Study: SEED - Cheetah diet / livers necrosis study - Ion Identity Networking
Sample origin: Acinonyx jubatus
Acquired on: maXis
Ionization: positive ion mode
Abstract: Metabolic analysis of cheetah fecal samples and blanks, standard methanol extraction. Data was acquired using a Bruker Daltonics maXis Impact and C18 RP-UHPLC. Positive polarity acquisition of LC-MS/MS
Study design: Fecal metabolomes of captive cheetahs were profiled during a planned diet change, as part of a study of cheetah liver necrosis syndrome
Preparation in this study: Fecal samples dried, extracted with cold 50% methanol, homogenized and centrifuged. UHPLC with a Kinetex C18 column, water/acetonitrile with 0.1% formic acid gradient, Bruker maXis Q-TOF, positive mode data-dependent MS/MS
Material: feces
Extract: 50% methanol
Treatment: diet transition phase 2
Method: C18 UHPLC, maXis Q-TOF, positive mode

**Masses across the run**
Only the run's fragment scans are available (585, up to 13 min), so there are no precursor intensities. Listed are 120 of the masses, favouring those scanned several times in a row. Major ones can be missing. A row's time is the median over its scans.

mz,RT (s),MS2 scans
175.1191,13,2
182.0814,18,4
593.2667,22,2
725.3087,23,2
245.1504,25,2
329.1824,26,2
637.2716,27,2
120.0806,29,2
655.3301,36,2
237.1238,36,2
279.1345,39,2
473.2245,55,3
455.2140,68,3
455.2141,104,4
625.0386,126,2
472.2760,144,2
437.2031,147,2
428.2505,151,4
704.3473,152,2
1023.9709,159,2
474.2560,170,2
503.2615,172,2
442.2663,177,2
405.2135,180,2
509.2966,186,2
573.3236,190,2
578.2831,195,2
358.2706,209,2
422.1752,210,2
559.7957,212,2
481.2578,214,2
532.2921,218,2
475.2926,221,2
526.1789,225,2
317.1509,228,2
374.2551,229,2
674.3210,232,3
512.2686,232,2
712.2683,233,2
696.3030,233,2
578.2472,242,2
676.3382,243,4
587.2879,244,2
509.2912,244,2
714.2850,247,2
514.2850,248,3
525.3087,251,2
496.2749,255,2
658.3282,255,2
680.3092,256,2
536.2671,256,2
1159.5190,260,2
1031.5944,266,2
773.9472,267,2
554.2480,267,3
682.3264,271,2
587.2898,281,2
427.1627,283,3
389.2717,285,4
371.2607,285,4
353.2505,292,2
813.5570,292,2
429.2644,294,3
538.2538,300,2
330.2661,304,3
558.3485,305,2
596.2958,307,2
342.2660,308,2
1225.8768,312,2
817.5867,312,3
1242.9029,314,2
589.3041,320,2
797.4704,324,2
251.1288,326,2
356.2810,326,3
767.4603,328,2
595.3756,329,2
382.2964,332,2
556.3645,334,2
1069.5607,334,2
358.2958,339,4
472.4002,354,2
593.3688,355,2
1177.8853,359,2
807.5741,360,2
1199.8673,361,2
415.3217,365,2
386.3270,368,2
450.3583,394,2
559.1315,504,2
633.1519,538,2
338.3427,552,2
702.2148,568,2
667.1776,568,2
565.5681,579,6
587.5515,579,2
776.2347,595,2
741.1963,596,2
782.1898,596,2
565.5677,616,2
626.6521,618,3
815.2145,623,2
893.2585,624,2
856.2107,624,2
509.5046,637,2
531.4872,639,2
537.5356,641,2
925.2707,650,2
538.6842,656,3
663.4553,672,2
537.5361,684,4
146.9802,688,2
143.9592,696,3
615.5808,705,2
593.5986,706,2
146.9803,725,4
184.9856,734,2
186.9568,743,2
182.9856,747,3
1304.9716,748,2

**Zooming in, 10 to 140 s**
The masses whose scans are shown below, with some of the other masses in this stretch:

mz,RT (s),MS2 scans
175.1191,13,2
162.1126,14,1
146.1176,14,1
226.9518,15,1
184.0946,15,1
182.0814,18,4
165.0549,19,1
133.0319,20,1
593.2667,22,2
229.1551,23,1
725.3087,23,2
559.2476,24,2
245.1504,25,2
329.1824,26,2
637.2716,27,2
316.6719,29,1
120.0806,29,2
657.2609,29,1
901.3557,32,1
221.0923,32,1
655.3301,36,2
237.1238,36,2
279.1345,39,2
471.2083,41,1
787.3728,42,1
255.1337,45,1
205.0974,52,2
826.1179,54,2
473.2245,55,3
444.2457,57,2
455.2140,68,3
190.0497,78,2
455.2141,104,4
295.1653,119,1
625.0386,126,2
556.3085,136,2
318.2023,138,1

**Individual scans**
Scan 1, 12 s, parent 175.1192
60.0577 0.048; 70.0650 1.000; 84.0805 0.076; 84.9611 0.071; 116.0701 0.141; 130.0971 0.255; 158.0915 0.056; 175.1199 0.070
Likely Arginine, NC(N)=NCCCC(N)C(=O)O (C6H14N4O2, [M+H]+).
Peaks: 70.0650: C4H8N+ | 84.0805: C5H10N+ (loss of CH5N3O2) | 116.0701: C5H10NO2+ from *CCCC(N)C(=O)O | 130.0971: C5H12N3O+ (loss of CH3NO) | 158.0915: C6H12N3O2+ (loss of NH3) | 175.1199: precursor
Ranked candidates for C6H14N4O2 [M+H]+: Arginine, NC(N)=NCCCC(N)C(=O)O: 84% | other: 16%

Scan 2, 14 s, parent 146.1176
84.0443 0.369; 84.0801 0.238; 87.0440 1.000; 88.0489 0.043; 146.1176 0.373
The ion is C7H16NO2+.
Peaks: 84.0443: C4H6NO+ | 84.0801: C5H10N+ (loss of C2H6O2) | 87.0440: C4H7O2+ (loss of C3H9N) | 146.1176: precursor

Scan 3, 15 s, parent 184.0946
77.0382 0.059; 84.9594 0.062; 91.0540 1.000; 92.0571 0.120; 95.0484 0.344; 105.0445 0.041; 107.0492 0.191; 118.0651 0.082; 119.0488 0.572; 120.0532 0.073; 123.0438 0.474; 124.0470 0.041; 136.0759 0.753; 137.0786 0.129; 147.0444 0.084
The ion is C7H15NNaO3+. Another ion of the same compound would help confirm this. Much of the strong signal is not assigned to this ion.

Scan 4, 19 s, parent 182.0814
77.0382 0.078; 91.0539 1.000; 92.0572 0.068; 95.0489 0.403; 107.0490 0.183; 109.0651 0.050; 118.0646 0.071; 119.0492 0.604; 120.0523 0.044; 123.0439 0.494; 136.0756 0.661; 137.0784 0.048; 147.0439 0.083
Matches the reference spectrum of Tyrosine. Formula C9H11NO3, ion [M+H]+, structure NC(Cc1ccc(O)cc1)C(=O)O.
Peaks: 77.0382: C6H5+ phenyl | 91.0539: C7H7+ benzyl/tropylium | 95.0489: C6H7O+ from *c1ccc(O)cc1 | 107.0490: C7H7O+ hydroxybenzyl | 109.0651: C7H9O+ from *Cc1ccc(O)cc1 | 118.0646: C8H8N+ (loss of CH2O2 + H2O) | 119.0492: C8H7O+ (loss of CH5NO2) | 123.0439: C7H7O2+ (loss of C2H5NO) | 136.0756: C8H10NO+ tyrosine immonium | 147.0439: C9H7O2+ (loss of H2O + NH3)

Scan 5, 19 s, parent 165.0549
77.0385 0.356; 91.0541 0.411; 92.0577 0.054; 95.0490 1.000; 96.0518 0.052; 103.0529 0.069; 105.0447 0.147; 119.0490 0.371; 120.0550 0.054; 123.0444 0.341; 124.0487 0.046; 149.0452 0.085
Comes out with scan 4, and together they fit one molecule, C9H11NO3, as [M+H]+ there and [M+H-NH3]+ here. The ion is then C9H9O3+.
Peaks: 77.0385: C6H5+ (loss of C3H4O3) | 91.0541: C7H7+ (loss of C2H2O3) | 95.0490: C6H7O+ (loss of C3H2O2) | 119.0490: C8H7O+ (loss of CH2O2) | 123.0444: C7H7O2+ (loss of C2H2O)

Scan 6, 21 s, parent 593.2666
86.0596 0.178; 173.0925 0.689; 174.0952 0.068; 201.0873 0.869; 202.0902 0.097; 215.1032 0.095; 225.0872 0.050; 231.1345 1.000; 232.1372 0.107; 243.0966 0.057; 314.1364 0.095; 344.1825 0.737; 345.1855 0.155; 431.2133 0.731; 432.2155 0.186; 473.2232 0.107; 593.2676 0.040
C24H41N4O13+; most likely C24H40N4O13 as [M+H]+. No structure assigned.
Peaks: 86.0596: C4H8NO+ | 173.0925: C7H13N2O3+ | 201.0873: C8H13N2O4+ | 215.1032: C9H15N2O4+ | 225.0872: C10H13N2O4+ | 231.1345: C10H19N2O4+ | 243.0966: C10H15N2O5+ | 314.1364: C13H20N3O6+ | 344.1825: C15H26N3O6+ | 593.2676: precursor
Ranked candidates for C24H40N4O13 [M+H]+: CC(C)C(NC(=O)C1CC(O)CN1C(=O)C1CC(O)CN1C(=O)C(N)COC1OC(CO)C(O)C(O)C1O)C(=O)O (in silico): 14% | other: 86%

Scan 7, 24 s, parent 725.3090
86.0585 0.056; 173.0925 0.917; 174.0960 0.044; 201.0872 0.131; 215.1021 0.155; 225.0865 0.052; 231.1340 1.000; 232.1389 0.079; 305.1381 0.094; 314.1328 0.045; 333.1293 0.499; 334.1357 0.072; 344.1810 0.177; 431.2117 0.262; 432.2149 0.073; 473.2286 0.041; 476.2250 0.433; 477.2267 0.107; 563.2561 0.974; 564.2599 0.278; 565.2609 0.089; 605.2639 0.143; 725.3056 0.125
Ion formula probably C29H49N4O17+.
Peaks: 173.0925: C7H13N2O3+ | 201.0872: C8H13N2O4+ | 215.1021: C9H15N2O4+ | 225.0865: C10H13N2O4+ | 231.1340: C10H19N2O4+ | 344.1810: C15H26N3O6+ | 473.2286: C20H33N4O9+ | 476.2250: C20H34N3O10+ | 725.3056: precursor

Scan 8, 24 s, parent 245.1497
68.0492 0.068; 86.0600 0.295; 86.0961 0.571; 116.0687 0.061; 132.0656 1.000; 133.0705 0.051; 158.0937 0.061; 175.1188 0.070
[M+H]+ of C11H20N2O4; a weak lead is CC(C)CC(N)C(=O)N1CC(O)CC1C(=O)O or something close to it. Class: Carboxylic acids and derivatives.
Peaks: 68.0492: C4H6N+ | 86.0600: C4H8NO+ | 86.0961: C5H12N+ | 132.0656: C5H10NO3+

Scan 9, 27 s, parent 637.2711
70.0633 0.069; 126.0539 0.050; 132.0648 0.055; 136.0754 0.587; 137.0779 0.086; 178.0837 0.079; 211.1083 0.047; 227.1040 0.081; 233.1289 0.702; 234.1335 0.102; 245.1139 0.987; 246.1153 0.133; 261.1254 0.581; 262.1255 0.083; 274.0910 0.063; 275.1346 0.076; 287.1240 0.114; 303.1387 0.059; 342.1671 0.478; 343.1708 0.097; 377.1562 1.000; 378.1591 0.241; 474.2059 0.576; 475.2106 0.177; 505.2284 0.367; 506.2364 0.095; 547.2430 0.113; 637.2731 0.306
C29H41N4O12+; most likely C29H40N4O12 as [M+H]+. No structure assigned. Class: Carboxylic acids and derivatives.
Peaks: 132.0648: C5H10NO3+ | 136.0754: C8H10NO+ | 178.0837: C5H12N3O4+ | 211.1083: C10H15N2O3+ | 227.1040: C10H15N2O4+ | 233.1289: C13H17N2O2+ | 245.1139: C10H17N2O5+ | 261.1254: C14H17N2O3+ | 262.1255: C18H16NO+ | 275.1346: C10H19N4O5+ | 287.1240: C12H19N2O6+ | 342.1671: C15H24N3O6+ | 377.1562: C15H25N2O9+ | 547.2430: C26H35N4O9+ (loss of C3H6O3) | 637.2731: precursor

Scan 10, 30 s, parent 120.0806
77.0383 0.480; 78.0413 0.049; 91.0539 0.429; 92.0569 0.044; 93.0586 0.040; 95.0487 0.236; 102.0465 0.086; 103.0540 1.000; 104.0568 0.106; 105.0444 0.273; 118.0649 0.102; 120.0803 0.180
The ion is C8H10N+.
Peaks: 77.0383: C6H5+ (loss of C2H5N) | 91.0539: C7H7+ (loss of CH3N) | 103.0540: C8H7+ (loss of NH3) | 120.0803: precursor

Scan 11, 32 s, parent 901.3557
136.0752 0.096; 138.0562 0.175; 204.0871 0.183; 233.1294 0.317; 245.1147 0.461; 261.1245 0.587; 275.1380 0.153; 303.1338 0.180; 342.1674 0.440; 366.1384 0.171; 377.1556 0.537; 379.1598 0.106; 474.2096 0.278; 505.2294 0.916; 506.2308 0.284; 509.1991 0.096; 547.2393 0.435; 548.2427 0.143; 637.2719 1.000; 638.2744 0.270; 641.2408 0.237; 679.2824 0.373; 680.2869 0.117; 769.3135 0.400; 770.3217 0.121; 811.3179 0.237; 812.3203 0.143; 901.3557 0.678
Losses from the precursor: C5H8O4 to 769.3135. By mass alone: 138.0562 C7H8NO2+.

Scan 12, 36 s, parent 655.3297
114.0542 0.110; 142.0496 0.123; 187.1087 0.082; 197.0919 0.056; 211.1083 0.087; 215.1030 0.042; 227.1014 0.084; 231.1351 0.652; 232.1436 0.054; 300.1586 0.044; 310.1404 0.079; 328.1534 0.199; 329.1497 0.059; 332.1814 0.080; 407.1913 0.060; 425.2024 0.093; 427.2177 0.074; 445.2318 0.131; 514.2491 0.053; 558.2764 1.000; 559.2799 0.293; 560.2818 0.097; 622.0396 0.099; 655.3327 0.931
C29H47N6O11+; most likely C29H46N6O11 as [M+H]+. No structure assigned. Class: Carboxylic acids and derivatives.
Peaks: 114.0542: C5H8NO2+ | 142.0496: C6H8NO3+ | 187.1087: C8H15N2O3+ | 197.0919: C9H13N2O3+ | 211.1083: C10H15N2O3+ | 310.1404: C14H20N3O5+ | 558.2764: C24H40N5O10+ (loss of C5H7NO) | 655.3327: precursor
Ranked candidates for C29H46N6O11 [M+H]+: CC(C)C(NC(=O)C1CC(O)CN1C(=O)C(NC(=O)C1CC(O)CN1C(=O)C1CC(O)CN1C(=O)C1CCCN1)C(C)O)C(=O)O (in silico): 16% | other: 84%

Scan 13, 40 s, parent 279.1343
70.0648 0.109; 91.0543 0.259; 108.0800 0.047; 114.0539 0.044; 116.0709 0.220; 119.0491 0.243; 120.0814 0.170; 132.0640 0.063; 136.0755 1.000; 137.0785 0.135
Formula C14H18N2O4, ion [M+H]+. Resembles tyrosyl-proline (NC(Cc1ccc(O)cc1)C(=O)N1CCCC1C(=O)O) but not peak for peak; possibly an isomer.
Peaks: 70.0648: C4H8N+ | 91.0543: C7H7+ | 114.0539: C5H8NO2+ | 116.0709: C5H10NO2+ | 119.0491: C8H7O+ | 120.0814: C8H10N+ | 136.0755: C8H10NO+

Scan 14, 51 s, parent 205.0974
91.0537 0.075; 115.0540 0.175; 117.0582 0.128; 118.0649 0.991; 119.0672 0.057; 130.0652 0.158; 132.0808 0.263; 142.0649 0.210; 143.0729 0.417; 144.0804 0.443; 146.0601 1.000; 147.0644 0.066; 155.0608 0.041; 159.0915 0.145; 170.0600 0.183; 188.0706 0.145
Level 2: Tryptophan | C11H12N2O2 | [M+H]+ | NC(Cc1c[nH]c2ccccc12)C(=O)O A positional isomer or stereoisomer could give the same spectrum.
Peaks: 91.0537: C7H7+ | 115.0540: C9H7+ (loss of C2H6N2O2) | 118.0649: C8H8N+ from *c1c[nH]c2ccccc12 | 130.0652: C9H8N+ indolylmethyl (quinolinium) | 132.0808: C9H10N+ from *Cc1c[nH]c2ccccc12 | 142.0649: C10H8N+ (loss of CH5NO2) | 144.0804: C10H10N+ (loss of CH3NO2) | 146.0601: C9H8NO+ (loss of C2H5NO) | 159.0915: C10H11N2+ tryptophan immonium | 170.0600: C11H8NO+ (loss of H2O + NH3) | 188.0706: C11H10NO2+ (loss of NH3)

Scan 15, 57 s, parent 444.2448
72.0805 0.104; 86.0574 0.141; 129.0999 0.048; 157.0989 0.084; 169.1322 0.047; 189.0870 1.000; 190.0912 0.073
C19H34N5O7+; most likely C19H33N5O7 as [M+H]+. No structure assigned. Class: Carboxylic acids and derivatives.
Peaks: 72.0805: C4H10N+ | 157.0989: C7H13N2O2+ | 189.0870: C7H13N2O4+

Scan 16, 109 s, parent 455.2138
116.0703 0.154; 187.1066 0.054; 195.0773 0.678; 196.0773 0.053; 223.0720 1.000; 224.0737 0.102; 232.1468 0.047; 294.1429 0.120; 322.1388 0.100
Ion formula probably C20H31N4O8+. This spectrum alone may not be enough to confirm it.
Peaks: 116.0703: C5H10NO2+ | 187.1066: C8H15N2O3+ | 195.0773: C9H11N2O3+ | 196.0773: C13H10NO+ | 223.0720: C10H11N2O4+ | 322.1388: C15H20N3O5+

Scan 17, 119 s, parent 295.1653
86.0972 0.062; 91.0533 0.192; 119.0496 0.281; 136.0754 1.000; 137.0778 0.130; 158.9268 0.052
[M+H]+ of C15H22N2O4: H-Tyr-Leu-OH, CC(C)CC(NC(=O)C(N)Cc1ccc(O)cc1)C(=O)O, or an isomer much like it.
Peaks: 86.0972: C5H12N+ | 91.0533: C7H7+ | 119.0496: C8H7O+ | 136.0754: C8H10NO+
Ranked candidates for C15H22N2O4 [M+H]+: H-Tyr-Leu-OH, CC(C)CC(NC(=O)C(N)Cc1ccc(O)cc1)C(=O)O: 41% | H-Tyr-Ile-OH, CCC(C)C(NC(=O)C(N)Cc1ccc(O)cc1)C(=O)O: 9% | other: 50%

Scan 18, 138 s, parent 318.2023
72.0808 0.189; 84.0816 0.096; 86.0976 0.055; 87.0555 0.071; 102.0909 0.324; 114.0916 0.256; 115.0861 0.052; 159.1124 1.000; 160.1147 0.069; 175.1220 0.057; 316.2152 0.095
C14H28N3O5+; most likely C14H27N3O5 as [M+H]+. No structure assigned.
Peaks: 72.0808: C4H10N+ | 84.0816: C5H10N+ | 86.0976: C5H12N+ | 87.0555: C3H7N2O+ | 102.0909: C5H12NO+ | 114.0916: C6H12NO+ | 115.0861: C5H11N2O+ | 159.1124: C7H15N2O2+ | 175.1220: C11H15N2+
Ranked candidates for C14H27N3O5 [M+H]+: Ser-Val-Leu, CC(C)CC(NC(=O)C(NC(=O)C(N)CO)C(C)C)C(=O)O: 14% | Ser-Val-Ile, CCC(C)C(NC(=O)C(NC(=O)C(N)CO)C(C)C)C(=O)O: 7% | other: 79%

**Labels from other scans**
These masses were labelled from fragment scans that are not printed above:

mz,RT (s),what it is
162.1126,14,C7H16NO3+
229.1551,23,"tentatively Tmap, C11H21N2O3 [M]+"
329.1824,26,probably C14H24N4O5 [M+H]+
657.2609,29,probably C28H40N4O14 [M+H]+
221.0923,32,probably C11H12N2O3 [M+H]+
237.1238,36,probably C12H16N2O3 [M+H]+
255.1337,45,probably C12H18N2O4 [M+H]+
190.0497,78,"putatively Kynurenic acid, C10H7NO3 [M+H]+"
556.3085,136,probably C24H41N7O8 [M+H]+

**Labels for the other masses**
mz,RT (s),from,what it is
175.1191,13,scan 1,"likely Arginine, C6H14N4O2 [M+H]+"
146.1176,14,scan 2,C7H16NO2+
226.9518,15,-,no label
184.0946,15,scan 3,probably C7H15NNaO3+ (the spectrum may be mixed)
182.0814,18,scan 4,"putatively Tyrosine, C9H11NO3 [M+H]+"
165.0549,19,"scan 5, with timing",probably [M+H-NH3]+ of the molecule that gives 182.0814 (putatively Tyrosine)
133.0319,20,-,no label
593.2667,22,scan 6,probably C24H40N4O13 [M+H]+
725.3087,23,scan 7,tentatively C29H49N4O17+
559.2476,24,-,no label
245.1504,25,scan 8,"tentatively CC(C)CC(N)C(=O)N1CC(O)CC1C(=O)O or an isomer, C11H20N2O4 [M+H]+"
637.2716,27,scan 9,probably C29H40N4O12 [M+H]+
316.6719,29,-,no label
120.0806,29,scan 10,C8H10N+
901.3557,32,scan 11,no label
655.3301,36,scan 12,probably C29H46N6O11 [M+H]+
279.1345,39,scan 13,"tentatively tyrosyl-proline or an isomer, C14H18N2O4 [M+H]+"
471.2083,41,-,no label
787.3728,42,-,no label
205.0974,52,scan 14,"putatively Tryptophan, C11H12N2O2 [M+H]+"
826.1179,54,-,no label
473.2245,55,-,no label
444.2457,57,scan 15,probably C19H33N5O7 [M+H]+
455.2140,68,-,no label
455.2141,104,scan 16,tentatively C20H31N4O8+
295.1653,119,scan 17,"H-Tyr-Leu-OH or an isomer, C15H22N2O4 [M+H]+"
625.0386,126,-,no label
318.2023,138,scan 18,probably C14H27N3O5 [M+H]+

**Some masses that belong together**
- At 18 s, 2 masses probably come from one molecule, putatively Tyrosine (C9H11NO3): 182.0814 [M+H]+ and 165.0549 [M+H-NH3]+.